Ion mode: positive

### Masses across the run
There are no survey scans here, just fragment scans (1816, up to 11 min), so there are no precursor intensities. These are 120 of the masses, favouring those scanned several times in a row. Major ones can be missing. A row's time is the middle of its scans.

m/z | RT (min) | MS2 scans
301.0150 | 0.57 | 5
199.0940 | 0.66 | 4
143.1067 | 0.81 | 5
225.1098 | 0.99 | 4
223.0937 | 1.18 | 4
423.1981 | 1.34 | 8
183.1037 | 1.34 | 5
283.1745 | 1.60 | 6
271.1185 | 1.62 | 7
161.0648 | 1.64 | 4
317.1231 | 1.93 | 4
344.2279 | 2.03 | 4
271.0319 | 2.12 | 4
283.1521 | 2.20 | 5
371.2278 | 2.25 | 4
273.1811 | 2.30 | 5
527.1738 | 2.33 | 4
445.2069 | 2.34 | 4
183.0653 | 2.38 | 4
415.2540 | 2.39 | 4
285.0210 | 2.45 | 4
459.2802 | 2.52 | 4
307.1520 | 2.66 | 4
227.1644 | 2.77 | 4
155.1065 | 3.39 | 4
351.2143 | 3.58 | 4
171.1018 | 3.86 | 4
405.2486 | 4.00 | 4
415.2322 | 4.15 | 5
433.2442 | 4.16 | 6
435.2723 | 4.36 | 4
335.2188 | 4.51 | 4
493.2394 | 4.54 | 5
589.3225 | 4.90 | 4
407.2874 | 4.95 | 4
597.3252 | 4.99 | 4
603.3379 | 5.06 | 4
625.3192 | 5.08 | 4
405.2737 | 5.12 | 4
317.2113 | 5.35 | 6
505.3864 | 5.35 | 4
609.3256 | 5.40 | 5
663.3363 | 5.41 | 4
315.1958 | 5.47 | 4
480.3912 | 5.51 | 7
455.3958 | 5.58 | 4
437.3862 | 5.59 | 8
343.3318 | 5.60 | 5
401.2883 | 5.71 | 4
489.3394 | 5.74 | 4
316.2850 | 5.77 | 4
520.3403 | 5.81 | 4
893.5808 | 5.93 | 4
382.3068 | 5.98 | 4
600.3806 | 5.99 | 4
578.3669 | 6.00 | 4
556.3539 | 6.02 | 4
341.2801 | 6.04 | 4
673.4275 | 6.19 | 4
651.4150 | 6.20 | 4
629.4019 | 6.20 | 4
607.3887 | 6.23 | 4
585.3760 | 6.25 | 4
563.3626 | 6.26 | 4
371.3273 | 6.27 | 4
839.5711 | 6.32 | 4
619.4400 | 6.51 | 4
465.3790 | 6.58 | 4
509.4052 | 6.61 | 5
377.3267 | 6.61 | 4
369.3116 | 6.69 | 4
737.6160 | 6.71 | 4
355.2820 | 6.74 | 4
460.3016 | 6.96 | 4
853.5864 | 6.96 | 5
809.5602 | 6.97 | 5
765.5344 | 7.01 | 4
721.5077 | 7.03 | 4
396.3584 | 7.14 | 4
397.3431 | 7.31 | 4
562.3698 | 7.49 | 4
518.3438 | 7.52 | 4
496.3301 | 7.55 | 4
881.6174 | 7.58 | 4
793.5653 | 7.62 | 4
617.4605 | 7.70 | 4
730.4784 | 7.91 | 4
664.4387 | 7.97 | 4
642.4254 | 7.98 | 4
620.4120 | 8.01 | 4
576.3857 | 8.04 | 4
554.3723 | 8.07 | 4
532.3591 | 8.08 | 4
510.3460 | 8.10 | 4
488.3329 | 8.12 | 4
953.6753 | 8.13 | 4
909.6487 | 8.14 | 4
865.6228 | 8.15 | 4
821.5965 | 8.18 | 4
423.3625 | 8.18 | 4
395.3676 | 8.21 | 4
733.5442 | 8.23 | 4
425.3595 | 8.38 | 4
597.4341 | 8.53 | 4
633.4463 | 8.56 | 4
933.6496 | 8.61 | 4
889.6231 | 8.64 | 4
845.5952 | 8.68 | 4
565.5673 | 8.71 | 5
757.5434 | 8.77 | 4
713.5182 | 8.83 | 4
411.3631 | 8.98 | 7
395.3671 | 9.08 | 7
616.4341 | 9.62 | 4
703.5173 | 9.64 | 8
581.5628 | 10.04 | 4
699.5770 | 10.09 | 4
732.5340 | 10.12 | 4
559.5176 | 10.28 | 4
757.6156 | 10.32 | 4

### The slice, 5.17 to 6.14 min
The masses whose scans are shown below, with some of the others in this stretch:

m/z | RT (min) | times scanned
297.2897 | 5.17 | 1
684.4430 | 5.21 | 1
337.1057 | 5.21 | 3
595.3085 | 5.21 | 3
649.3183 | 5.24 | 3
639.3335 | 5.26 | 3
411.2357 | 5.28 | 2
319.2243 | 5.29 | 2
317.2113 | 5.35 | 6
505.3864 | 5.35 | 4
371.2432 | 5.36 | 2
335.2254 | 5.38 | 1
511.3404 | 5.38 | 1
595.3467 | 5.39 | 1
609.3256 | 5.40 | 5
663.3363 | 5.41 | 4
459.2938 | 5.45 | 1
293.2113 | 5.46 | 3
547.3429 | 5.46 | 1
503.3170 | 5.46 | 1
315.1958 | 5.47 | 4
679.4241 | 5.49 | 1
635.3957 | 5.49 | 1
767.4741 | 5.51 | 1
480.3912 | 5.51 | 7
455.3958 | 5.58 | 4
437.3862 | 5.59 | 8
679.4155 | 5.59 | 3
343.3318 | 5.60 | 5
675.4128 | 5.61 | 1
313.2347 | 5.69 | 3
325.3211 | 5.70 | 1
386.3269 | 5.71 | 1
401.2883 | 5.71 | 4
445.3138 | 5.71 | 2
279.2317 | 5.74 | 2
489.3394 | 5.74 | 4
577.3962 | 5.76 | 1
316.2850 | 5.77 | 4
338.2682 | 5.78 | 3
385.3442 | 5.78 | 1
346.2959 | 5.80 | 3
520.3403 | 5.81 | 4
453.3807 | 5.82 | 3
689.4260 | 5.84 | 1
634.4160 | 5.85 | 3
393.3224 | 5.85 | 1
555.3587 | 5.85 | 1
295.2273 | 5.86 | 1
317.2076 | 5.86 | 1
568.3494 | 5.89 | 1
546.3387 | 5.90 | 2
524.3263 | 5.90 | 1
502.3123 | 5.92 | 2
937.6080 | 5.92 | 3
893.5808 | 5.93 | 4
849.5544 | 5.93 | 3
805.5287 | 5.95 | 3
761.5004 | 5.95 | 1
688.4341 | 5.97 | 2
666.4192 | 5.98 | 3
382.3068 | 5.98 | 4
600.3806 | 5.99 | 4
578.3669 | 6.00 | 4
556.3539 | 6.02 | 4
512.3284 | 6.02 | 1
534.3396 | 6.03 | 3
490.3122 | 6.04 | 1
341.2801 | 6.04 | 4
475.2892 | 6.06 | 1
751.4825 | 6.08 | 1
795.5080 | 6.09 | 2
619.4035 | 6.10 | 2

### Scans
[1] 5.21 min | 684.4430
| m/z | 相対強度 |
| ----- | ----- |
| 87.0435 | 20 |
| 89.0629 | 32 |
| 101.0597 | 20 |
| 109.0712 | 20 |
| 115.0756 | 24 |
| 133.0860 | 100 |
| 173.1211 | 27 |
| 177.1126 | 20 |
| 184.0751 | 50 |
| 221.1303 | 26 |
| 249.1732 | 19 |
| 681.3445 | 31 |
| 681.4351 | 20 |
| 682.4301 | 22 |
Fragments with one fitting formula: 133.0860 C6H13O3+, 115.0756 C6H11O2+, 101.0597 C5H9O2+, 87.0435 C4H7O2+. Commonly read as 133.0860 (polyethylene glycol unit), though other structures fit.

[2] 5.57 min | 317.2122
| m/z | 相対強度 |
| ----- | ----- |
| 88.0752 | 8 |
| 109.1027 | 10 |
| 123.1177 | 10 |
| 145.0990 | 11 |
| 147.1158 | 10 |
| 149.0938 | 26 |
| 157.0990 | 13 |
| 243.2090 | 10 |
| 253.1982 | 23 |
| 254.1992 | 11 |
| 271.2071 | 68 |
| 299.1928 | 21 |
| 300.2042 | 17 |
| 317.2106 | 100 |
Best ion formula, uncertain: C20H29O3+.

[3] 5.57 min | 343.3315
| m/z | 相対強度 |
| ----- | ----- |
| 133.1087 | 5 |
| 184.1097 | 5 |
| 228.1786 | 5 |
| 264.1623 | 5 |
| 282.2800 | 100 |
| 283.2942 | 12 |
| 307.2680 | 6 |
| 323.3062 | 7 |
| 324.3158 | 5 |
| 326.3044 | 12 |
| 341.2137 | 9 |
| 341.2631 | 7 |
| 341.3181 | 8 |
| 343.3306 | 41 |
C20H43N2O2+; most likely C20H42N2O2 as [M+H]+. No structure assigned.

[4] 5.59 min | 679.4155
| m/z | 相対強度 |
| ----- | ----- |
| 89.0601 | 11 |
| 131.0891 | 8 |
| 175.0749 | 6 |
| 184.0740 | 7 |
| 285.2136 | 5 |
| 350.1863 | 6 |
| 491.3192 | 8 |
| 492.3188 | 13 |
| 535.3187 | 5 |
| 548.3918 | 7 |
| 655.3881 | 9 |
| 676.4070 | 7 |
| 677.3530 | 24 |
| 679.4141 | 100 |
Fragments with one fitting formula: 89.0601 C4H9O2+. Commonly read as 89.0601 (polyethylene glycol unit), though other structures fit.

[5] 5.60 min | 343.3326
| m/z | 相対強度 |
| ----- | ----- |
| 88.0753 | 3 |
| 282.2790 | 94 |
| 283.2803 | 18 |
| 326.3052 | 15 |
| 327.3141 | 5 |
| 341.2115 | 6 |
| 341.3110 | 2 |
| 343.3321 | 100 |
C20H43N2O2+; most likely C20H42N2O2 as [M+H]+. No structure assigned. (p = 0.96).
Peak formulas, by exact mass: 282.2790 C18H36NO+ (loss of C2H7NO) | 326.3052 C20H40NO2+ (loss of NH3) | 343.3321 precursor

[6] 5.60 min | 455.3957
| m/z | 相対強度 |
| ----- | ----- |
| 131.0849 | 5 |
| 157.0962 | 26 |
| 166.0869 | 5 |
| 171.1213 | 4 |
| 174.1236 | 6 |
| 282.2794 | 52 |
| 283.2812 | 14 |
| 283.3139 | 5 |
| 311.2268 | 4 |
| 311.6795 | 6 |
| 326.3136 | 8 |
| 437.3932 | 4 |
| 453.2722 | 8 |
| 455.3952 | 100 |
Fragments with one fitting formula: 131.0849 C10H11+. Candidate ion formulas, none certain: C25H51N4O3+, score 0.09.

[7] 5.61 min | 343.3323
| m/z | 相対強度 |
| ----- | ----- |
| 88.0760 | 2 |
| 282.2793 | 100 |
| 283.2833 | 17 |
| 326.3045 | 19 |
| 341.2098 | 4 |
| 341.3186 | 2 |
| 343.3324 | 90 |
C20H43N2O2+; most likely C20H42N2O2 as [M+H]+. No structure assigned. A better scan would help confirm this. (p = 0.76).
Peak formulas, by exact mass: 282.2793 C18H36NO+ (loss of C2H7NO) | 326.3045 C20H40NO2+ (loss of NH3) | 343.3324 precursor

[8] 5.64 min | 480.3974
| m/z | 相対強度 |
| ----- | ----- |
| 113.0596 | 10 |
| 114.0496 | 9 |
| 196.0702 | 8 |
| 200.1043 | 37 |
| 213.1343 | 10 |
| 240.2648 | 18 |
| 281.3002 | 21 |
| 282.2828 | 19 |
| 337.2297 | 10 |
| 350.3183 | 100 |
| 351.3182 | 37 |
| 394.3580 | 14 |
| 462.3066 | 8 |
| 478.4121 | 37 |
Fragments with one fitting formula: 113.0596 C6H9O2+.

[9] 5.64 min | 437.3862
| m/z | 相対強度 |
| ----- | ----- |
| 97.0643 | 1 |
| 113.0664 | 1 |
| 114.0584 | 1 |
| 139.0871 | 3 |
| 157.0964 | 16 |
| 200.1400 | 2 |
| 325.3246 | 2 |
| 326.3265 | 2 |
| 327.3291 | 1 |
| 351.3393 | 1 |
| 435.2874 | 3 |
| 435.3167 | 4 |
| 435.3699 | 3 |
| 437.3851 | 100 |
Fragments with one fitting formula: 139.0871 C7H11N2O+.

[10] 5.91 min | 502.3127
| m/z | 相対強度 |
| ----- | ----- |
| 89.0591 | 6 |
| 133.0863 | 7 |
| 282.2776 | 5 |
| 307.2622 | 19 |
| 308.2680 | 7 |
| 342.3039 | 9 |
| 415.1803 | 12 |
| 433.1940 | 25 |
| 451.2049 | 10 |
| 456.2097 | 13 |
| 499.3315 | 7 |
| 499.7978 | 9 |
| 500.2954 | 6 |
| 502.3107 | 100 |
Best ion formula, uncertain: C27H45NNaO6+. A better scan would help confirm this.

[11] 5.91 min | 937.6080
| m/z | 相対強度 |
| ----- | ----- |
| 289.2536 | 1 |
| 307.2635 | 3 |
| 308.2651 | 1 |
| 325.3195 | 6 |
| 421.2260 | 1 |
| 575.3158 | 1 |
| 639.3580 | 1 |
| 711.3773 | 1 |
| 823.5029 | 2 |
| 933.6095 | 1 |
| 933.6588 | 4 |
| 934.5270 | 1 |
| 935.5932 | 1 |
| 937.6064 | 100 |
Unknown.

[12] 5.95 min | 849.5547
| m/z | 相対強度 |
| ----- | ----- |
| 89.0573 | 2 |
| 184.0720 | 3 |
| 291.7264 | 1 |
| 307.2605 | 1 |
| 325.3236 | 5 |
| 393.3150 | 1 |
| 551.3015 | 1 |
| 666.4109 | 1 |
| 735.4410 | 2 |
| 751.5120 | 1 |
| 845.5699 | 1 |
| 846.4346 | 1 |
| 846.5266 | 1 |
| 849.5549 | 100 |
Unassigned.

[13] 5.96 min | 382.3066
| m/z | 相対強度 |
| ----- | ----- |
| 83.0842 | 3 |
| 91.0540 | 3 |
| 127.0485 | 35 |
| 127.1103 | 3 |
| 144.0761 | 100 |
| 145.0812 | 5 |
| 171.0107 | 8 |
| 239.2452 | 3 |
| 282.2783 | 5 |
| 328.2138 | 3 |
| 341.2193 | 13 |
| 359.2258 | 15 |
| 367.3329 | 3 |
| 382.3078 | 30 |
Best ion formula, uncertain: C21H40N3O3+. A better scan would help confirm this. (p = 0.81).
Peak formulas, by exact mass: 144.0761 C5H10N3O2+ | 282.2783 C18H36NO+ (loss of C3H4N2O2) | 382.3078 precursor

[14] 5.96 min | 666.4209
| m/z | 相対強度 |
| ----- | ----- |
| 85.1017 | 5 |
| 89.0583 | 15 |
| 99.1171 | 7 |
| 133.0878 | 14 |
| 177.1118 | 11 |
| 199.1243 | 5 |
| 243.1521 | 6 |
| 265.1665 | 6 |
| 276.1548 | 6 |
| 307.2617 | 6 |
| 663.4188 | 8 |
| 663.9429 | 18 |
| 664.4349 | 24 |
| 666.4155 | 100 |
Fragments with one fitting formula: 99.1171 C7H15+, 85.1017 C6H13+.

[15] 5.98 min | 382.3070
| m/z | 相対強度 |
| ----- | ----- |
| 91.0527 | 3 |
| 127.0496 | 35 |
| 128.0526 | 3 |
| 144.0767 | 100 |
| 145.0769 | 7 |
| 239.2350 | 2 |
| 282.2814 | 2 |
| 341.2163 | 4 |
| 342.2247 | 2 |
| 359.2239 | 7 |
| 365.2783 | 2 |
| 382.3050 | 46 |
Best ion formula, uncertain: C21H40N3O3+. A better scan would help confirm this. (p = 0.79).
Peak formulas, by exact mass: 127.0496 C5H7N2O2+ | 144.0767 C5H10N3O2+ | 382.3050 precursor

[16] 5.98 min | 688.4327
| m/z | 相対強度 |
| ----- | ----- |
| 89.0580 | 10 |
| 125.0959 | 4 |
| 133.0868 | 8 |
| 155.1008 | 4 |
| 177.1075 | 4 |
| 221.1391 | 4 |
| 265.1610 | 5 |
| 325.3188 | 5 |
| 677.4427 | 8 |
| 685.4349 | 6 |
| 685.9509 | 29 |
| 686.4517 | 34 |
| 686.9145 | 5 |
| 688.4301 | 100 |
Fragments with one fitting formula: 125.0959 C8H13O+.

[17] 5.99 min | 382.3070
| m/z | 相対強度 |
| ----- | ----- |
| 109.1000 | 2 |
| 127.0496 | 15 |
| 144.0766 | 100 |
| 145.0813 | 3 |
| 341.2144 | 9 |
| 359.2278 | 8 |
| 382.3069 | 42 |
Best ion formula, uncertain: C21H40N3O3+. A better scan would help confirm this. (p = 0.79).
Peak formulas, by exact mass: 127.0496 C5H7N2O2+ | 144.0766 C5H10N3O2+ | 382.3069 precursor

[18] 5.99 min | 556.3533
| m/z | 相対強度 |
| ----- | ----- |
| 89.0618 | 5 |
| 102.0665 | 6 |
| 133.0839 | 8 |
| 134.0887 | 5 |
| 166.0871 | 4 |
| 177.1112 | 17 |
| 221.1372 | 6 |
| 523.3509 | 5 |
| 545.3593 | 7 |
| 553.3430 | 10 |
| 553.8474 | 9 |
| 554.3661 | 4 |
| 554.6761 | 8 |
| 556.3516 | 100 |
Not annotated.

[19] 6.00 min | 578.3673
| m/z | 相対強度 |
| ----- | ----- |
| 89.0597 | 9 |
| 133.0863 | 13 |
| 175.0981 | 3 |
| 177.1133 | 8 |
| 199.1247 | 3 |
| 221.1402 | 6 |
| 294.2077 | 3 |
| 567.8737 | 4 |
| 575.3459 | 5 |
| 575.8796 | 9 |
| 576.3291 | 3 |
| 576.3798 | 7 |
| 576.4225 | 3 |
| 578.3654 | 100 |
Fragments with one fitting formula: 133.0863 C6H13O3+, 89.0597 C4H9O2+. Commonly read as 133.0863 (polyethylene glycol unit), 89.0597 (polyethylene glycol unit), though other structures fit.

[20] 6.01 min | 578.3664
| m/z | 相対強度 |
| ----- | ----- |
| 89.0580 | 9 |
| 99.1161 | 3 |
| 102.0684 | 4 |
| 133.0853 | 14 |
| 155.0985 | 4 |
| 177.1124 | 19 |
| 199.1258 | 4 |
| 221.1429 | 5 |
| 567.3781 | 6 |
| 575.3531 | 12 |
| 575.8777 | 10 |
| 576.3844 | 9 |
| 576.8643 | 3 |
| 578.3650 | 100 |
Fragments with one fitting formula: 99.1161 C7H15+.

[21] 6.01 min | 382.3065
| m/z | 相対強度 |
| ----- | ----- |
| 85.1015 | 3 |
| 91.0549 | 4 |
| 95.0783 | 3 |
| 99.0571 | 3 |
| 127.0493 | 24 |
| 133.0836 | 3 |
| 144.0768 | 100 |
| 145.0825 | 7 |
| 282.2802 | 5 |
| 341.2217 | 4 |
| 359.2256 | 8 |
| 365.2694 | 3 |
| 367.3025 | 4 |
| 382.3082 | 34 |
Best ion formula, uncertain: C21H40N3O3+. A better scan would help confirm this. (p = 0.79).
Peak formulas, by exact mass: 127.0493 C5H7N2O2+ | 144.0768 C5H10N3O2+

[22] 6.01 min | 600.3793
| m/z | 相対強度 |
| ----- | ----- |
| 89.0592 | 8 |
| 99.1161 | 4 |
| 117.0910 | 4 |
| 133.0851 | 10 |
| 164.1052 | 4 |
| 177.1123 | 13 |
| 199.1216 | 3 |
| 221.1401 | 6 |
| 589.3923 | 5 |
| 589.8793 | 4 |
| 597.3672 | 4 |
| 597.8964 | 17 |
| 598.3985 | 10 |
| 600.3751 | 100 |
Fragments with one fitting formula: 117.0910 C6H13O2+, 99.1161 C7H15+, 89.0592 C4H9O2+. Commonly read as 89.0592 (polyethylene glycol unit), though other structures fit.

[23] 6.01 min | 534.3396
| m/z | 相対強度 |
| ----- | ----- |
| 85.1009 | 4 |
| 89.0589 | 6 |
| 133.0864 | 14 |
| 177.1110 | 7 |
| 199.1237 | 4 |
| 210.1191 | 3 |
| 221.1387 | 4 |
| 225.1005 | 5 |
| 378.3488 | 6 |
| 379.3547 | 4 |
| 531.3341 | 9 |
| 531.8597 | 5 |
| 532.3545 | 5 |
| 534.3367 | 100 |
Fragments with one fitting formula: 133.0864 C6H13O3+, 89.0589 C4H9O2+, 85.1009 C6H13+. Commonly read as 133.0864 (polyethylene glycol unit), 89.0589 (polyethylene glycol unit), though other structures fit.

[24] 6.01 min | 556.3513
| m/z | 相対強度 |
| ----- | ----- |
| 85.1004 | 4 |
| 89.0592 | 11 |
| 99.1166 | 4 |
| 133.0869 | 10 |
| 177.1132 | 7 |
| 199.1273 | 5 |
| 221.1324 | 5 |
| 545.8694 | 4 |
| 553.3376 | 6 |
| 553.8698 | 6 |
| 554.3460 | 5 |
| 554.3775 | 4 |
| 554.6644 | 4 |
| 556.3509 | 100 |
Fragments with one fitting formula: 99.1166 C7H15+, 89.0592 C4H9O2+, 85.1004 C6H13+. Commonly read as 89.0592 (polyethylene glycol unit), though other structures fit.

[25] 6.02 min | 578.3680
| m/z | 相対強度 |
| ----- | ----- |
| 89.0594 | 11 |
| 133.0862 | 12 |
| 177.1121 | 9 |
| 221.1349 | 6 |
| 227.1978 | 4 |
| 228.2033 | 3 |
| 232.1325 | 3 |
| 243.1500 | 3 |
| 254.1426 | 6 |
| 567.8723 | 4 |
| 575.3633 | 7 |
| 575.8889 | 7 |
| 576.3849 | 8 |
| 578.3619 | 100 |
Fragments with one fitting formula: 133.0862 C6H13O3+, 89.0594 C4H9O2+. Commonly read as 133.0862 (polyethylene glycol unit), 89.0594 (polyethylene glycol unit), though other structures fit.

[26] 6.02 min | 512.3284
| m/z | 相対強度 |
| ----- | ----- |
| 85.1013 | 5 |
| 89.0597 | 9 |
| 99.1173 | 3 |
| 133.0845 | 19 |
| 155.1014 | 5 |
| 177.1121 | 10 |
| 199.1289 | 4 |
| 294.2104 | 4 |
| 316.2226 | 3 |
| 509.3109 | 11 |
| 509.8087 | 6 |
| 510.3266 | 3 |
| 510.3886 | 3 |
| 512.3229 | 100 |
Fragments with one fitting formula: 99.1173 C7H15+, 89.0597 C4H9O2+, 85.1013 C6H13+. Commonly read as 89.0597 (polyethylene glycol unit), though other structures fit.

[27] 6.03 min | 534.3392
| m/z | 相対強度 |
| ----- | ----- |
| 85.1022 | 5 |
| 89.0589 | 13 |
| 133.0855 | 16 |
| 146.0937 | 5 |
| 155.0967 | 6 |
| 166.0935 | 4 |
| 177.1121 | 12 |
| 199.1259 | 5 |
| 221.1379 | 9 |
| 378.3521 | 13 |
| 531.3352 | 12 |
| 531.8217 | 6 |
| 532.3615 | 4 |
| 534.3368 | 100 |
Fragments with one fitting formula: 133.0855 C6H13O3+, 89.0589 C4H9O2+. Commonly read as 133.0855 (polyethylene glycol unit), 89.0589 (polyethylene glycol unit), though other structures fit.

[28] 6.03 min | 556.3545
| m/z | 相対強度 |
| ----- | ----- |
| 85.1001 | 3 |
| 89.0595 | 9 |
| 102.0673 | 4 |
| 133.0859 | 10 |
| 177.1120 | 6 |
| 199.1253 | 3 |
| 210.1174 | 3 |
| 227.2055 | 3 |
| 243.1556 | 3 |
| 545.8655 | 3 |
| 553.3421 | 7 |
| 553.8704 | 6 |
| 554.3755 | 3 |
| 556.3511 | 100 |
Fragments with one fitting formula: 133.0859 C6H13O3+, 89.0595 C4H9O2+. Commonly read as 133.0859 (polyethylene glycol unit), 89.0595 (polyethylene glycol unit), though other structures fit.

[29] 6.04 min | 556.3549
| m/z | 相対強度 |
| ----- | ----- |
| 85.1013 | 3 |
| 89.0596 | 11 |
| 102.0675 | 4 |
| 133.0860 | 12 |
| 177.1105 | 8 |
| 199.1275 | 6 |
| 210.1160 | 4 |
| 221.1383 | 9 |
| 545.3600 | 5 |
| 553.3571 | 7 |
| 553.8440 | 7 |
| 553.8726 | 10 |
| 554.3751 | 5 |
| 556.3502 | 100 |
Fragments with one fitting formula: 133.0860 C6H13O3+, 89.0596 C4H9O2+, 85.1013 C6H13+. Commonly read as 133.0860 (polyethylene glycol unit), 89.0596 (polyethylene glycol unit), though other structures fit.

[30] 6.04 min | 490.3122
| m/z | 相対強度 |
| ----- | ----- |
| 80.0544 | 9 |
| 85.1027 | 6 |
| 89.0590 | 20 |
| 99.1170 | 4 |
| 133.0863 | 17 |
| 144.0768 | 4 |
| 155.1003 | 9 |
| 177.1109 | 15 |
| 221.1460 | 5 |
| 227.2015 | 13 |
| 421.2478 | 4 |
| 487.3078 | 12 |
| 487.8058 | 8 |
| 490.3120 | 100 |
Fragments with one fitting formula: 133.0863 C6H13O3+, 99.1170 C7H15+, 89.0590 C4H9O2+. Commonly read as 133.0863 (polyethylene glycol unit), 89.0590 (polyethylene glycol unit), though other structures fit.

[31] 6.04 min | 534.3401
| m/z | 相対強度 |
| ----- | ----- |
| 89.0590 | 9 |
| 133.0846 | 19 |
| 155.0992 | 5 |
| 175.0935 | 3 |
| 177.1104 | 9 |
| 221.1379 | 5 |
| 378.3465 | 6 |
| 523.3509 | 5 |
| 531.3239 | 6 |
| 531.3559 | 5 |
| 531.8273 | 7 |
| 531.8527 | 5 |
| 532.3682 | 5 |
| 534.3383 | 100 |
Fragments with one fitting formula: 89.0590 C4H9O2+. Commonly read as 89.0590 (polyethylene glycol unit), though other structures fit.

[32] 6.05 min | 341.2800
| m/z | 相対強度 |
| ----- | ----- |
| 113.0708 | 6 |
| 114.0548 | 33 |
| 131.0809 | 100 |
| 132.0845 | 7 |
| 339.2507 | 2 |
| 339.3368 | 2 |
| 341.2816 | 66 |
Candidate ion formulas, none certain: C19H37N2O3+, score 0.87. If right, neutral C19H36N2O3, [M+H]+. Assuming C19H37N2O3+: assigned ions: 131.0809 C5H11N2O2+, 114.0548 C5H8NO2+, 113.0708 C5H9N2O+.

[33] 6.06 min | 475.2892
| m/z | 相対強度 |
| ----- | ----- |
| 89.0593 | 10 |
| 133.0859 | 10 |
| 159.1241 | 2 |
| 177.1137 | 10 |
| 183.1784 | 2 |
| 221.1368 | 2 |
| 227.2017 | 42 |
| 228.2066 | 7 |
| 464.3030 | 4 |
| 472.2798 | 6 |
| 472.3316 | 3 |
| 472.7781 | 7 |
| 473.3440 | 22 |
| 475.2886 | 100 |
Fragments with one fitting formula: 133.0859 C6H13O3+, 89.0593 C4H9O2+. Commonly read as 133.0859 (polyethylene glycol unit), 89.0593 (polyethylene glycol unit), though other structures fit.

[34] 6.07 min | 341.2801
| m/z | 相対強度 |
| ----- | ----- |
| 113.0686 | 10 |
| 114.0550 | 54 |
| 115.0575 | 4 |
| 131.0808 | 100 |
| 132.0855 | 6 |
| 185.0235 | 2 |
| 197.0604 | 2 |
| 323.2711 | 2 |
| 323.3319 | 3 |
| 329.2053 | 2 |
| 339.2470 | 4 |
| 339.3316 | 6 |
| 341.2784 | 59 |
C19H37N2O3+; most likely C19H36N2O3 as [M+H]+. No structure assigned. A better scan would help confirm this. (p = 0.75).
Peak formulas, by exact mass: 114.0550 C5H8NO2+ | 131.0808 C5H11N2O2+ | 341.2784 precursor

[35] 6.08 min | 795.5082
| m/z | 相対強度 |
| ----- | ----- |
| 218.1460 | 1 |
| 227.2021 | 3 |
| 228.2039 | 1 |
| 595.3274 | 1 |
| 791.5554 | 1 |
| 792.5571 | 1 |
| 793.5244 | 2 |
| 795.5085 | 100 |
Ion formula C38H76NaO15+; adduct and structure open. This ion alone may not settle the call.

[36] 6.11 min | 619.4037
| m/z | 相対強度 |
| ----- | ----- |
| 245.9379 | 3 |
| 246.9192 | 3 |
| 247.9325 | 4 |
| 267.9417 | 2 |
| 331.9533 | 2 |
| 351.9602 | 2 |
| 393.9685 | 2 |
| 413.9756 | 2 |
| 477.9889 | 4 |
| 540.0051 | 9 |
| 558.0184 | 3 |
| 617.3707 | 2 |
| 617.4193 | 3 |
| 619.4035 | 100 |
Best ion formula, uncertain: C30H60NaO11+. A better scan would help confirm this.

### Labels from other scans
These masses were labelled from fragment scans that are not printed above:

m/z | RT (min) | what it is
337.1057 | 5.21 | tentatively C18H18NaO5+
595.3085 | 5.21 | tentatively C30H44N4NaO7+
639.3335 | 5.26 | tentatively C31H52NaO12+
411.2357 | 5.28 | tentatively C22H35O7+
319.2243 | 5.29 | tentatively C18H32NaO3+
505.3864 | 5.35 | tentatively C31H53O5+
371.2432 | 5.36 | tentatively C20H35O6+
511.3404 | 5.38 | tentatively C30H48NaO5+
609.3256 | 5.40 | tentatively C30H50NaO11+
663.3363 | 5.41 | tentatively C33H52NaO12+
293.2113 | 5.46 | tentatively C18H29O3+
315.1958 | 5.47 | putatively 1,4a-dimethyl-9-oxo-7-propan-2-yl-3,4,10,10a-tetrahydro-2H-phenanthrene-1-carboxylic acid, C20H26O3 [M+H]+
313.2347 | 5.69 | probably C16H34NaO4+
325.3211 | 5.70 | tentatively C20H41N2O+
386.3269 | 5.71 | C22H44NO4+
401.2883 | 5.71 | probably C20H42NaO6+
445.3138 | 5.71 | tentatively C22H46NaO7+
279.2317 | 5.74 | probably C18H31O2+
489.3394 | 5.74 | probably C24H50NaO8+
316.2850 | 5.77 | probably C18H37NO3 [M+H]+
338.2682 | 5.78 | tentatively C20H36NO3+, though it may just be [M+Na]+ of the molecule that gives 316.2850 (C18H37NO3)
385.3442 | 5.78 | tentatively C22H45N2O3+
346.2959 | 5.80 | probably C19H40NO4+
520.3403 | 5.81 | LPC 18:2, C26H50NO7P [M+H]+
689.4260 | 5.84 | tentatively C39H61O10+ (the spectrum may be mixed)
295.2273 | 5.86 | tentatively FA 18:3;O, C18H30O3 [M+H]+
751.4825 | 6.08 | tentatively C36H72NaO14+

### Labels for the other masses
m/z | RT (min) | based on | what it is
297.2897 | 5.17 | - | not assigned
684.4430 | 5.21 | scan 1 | not assigned
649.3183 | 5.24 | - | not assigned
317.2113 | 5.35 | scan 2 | tentatively C20H29O3+
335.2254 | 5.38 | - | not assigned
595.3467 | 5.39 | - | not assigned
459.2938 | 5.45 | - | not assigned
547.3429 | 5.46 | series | likely a PEG-type polymer or detergent, in a series 44.026 Da apart in neutral mass
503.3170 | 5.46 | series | likely a PEG-type polymer or detergent, in a series 44.026 Da apart in neutral mass
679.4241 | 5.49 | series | likely a PEG-type polymer or detergent, in a series 44.026 Da apart in neutral mass
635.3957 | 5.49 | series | likely a PEG-type polymer or detergent, in a series 44.026 Da apart in neutral mass
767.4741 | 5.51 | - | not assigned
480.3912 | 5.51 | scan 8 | not assigned
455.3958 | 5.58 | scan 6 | not assigned
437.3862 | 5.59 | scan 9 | not assigned
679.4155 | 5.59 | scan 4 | not assigned
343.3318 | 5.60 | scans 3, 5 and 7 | probably C20H42N2O2 [M+H]+
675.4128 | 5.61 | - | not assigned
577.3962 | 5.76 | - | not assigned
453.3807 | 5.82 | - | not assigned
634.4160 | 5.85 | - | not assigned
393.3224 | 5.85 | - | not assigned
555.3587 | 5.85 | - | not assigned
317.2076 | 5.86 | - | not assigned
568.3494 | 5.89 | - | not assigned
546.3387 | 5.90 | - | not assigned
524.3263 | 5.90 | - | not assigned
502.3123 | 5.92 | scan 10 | tentatively C27H45NNaO6+
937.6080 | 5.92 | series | likely a PEG-type polymer or detergent, in a series 44.026 Da apart in neutral mass
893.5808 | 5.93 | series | likely a PEG-type polymer or detergent, in a series 44.026 Da apart in neutral mass
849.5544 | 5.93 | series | likely a PEG-type polymer or detergent, in a series 44.026 Da apart in neutral mass
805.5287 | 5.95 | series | likely a PEG-type polymer or detergent, in a series 44.026 Da apart in neutral mass
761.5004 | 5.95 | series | likely a PEG-type polymer or detergent, in a series 44.026 Da apart in neutral mass
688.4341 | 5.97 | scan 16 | not assigned
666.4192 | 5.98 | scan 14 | not assigned
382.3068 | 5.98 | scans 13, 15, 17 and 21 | tentatively C21H40N3O3+
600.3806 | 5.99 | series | likely a PEG-type polymer or detergent, in a series 44.026 Da apart in neutral mass
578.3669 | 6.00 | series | likely a PEG-type polymer or detergent, in a series 44.026 Da apart in neutral mass
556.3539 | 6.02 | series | likely a PEG-type polymer or detergent, in a series 44.026 Da apart in neutral mass
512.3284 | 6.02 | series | likely a PEG-type polymer or detergent, in a series 44.026 Da apart in neutral mass
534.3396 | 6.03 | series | likely a PEG-type polymer or detergent, in a series 44.026 Da apart in neutral mass
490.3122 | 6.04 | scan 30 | not assigned
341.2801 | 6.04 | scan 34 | probably C19H36N2O3 [M+H]+
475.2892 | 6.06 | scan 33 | not assigned
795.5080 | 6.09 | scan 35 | probably C38H76NaO15+
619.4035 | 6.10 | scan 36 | tentatively C30H60NaO11+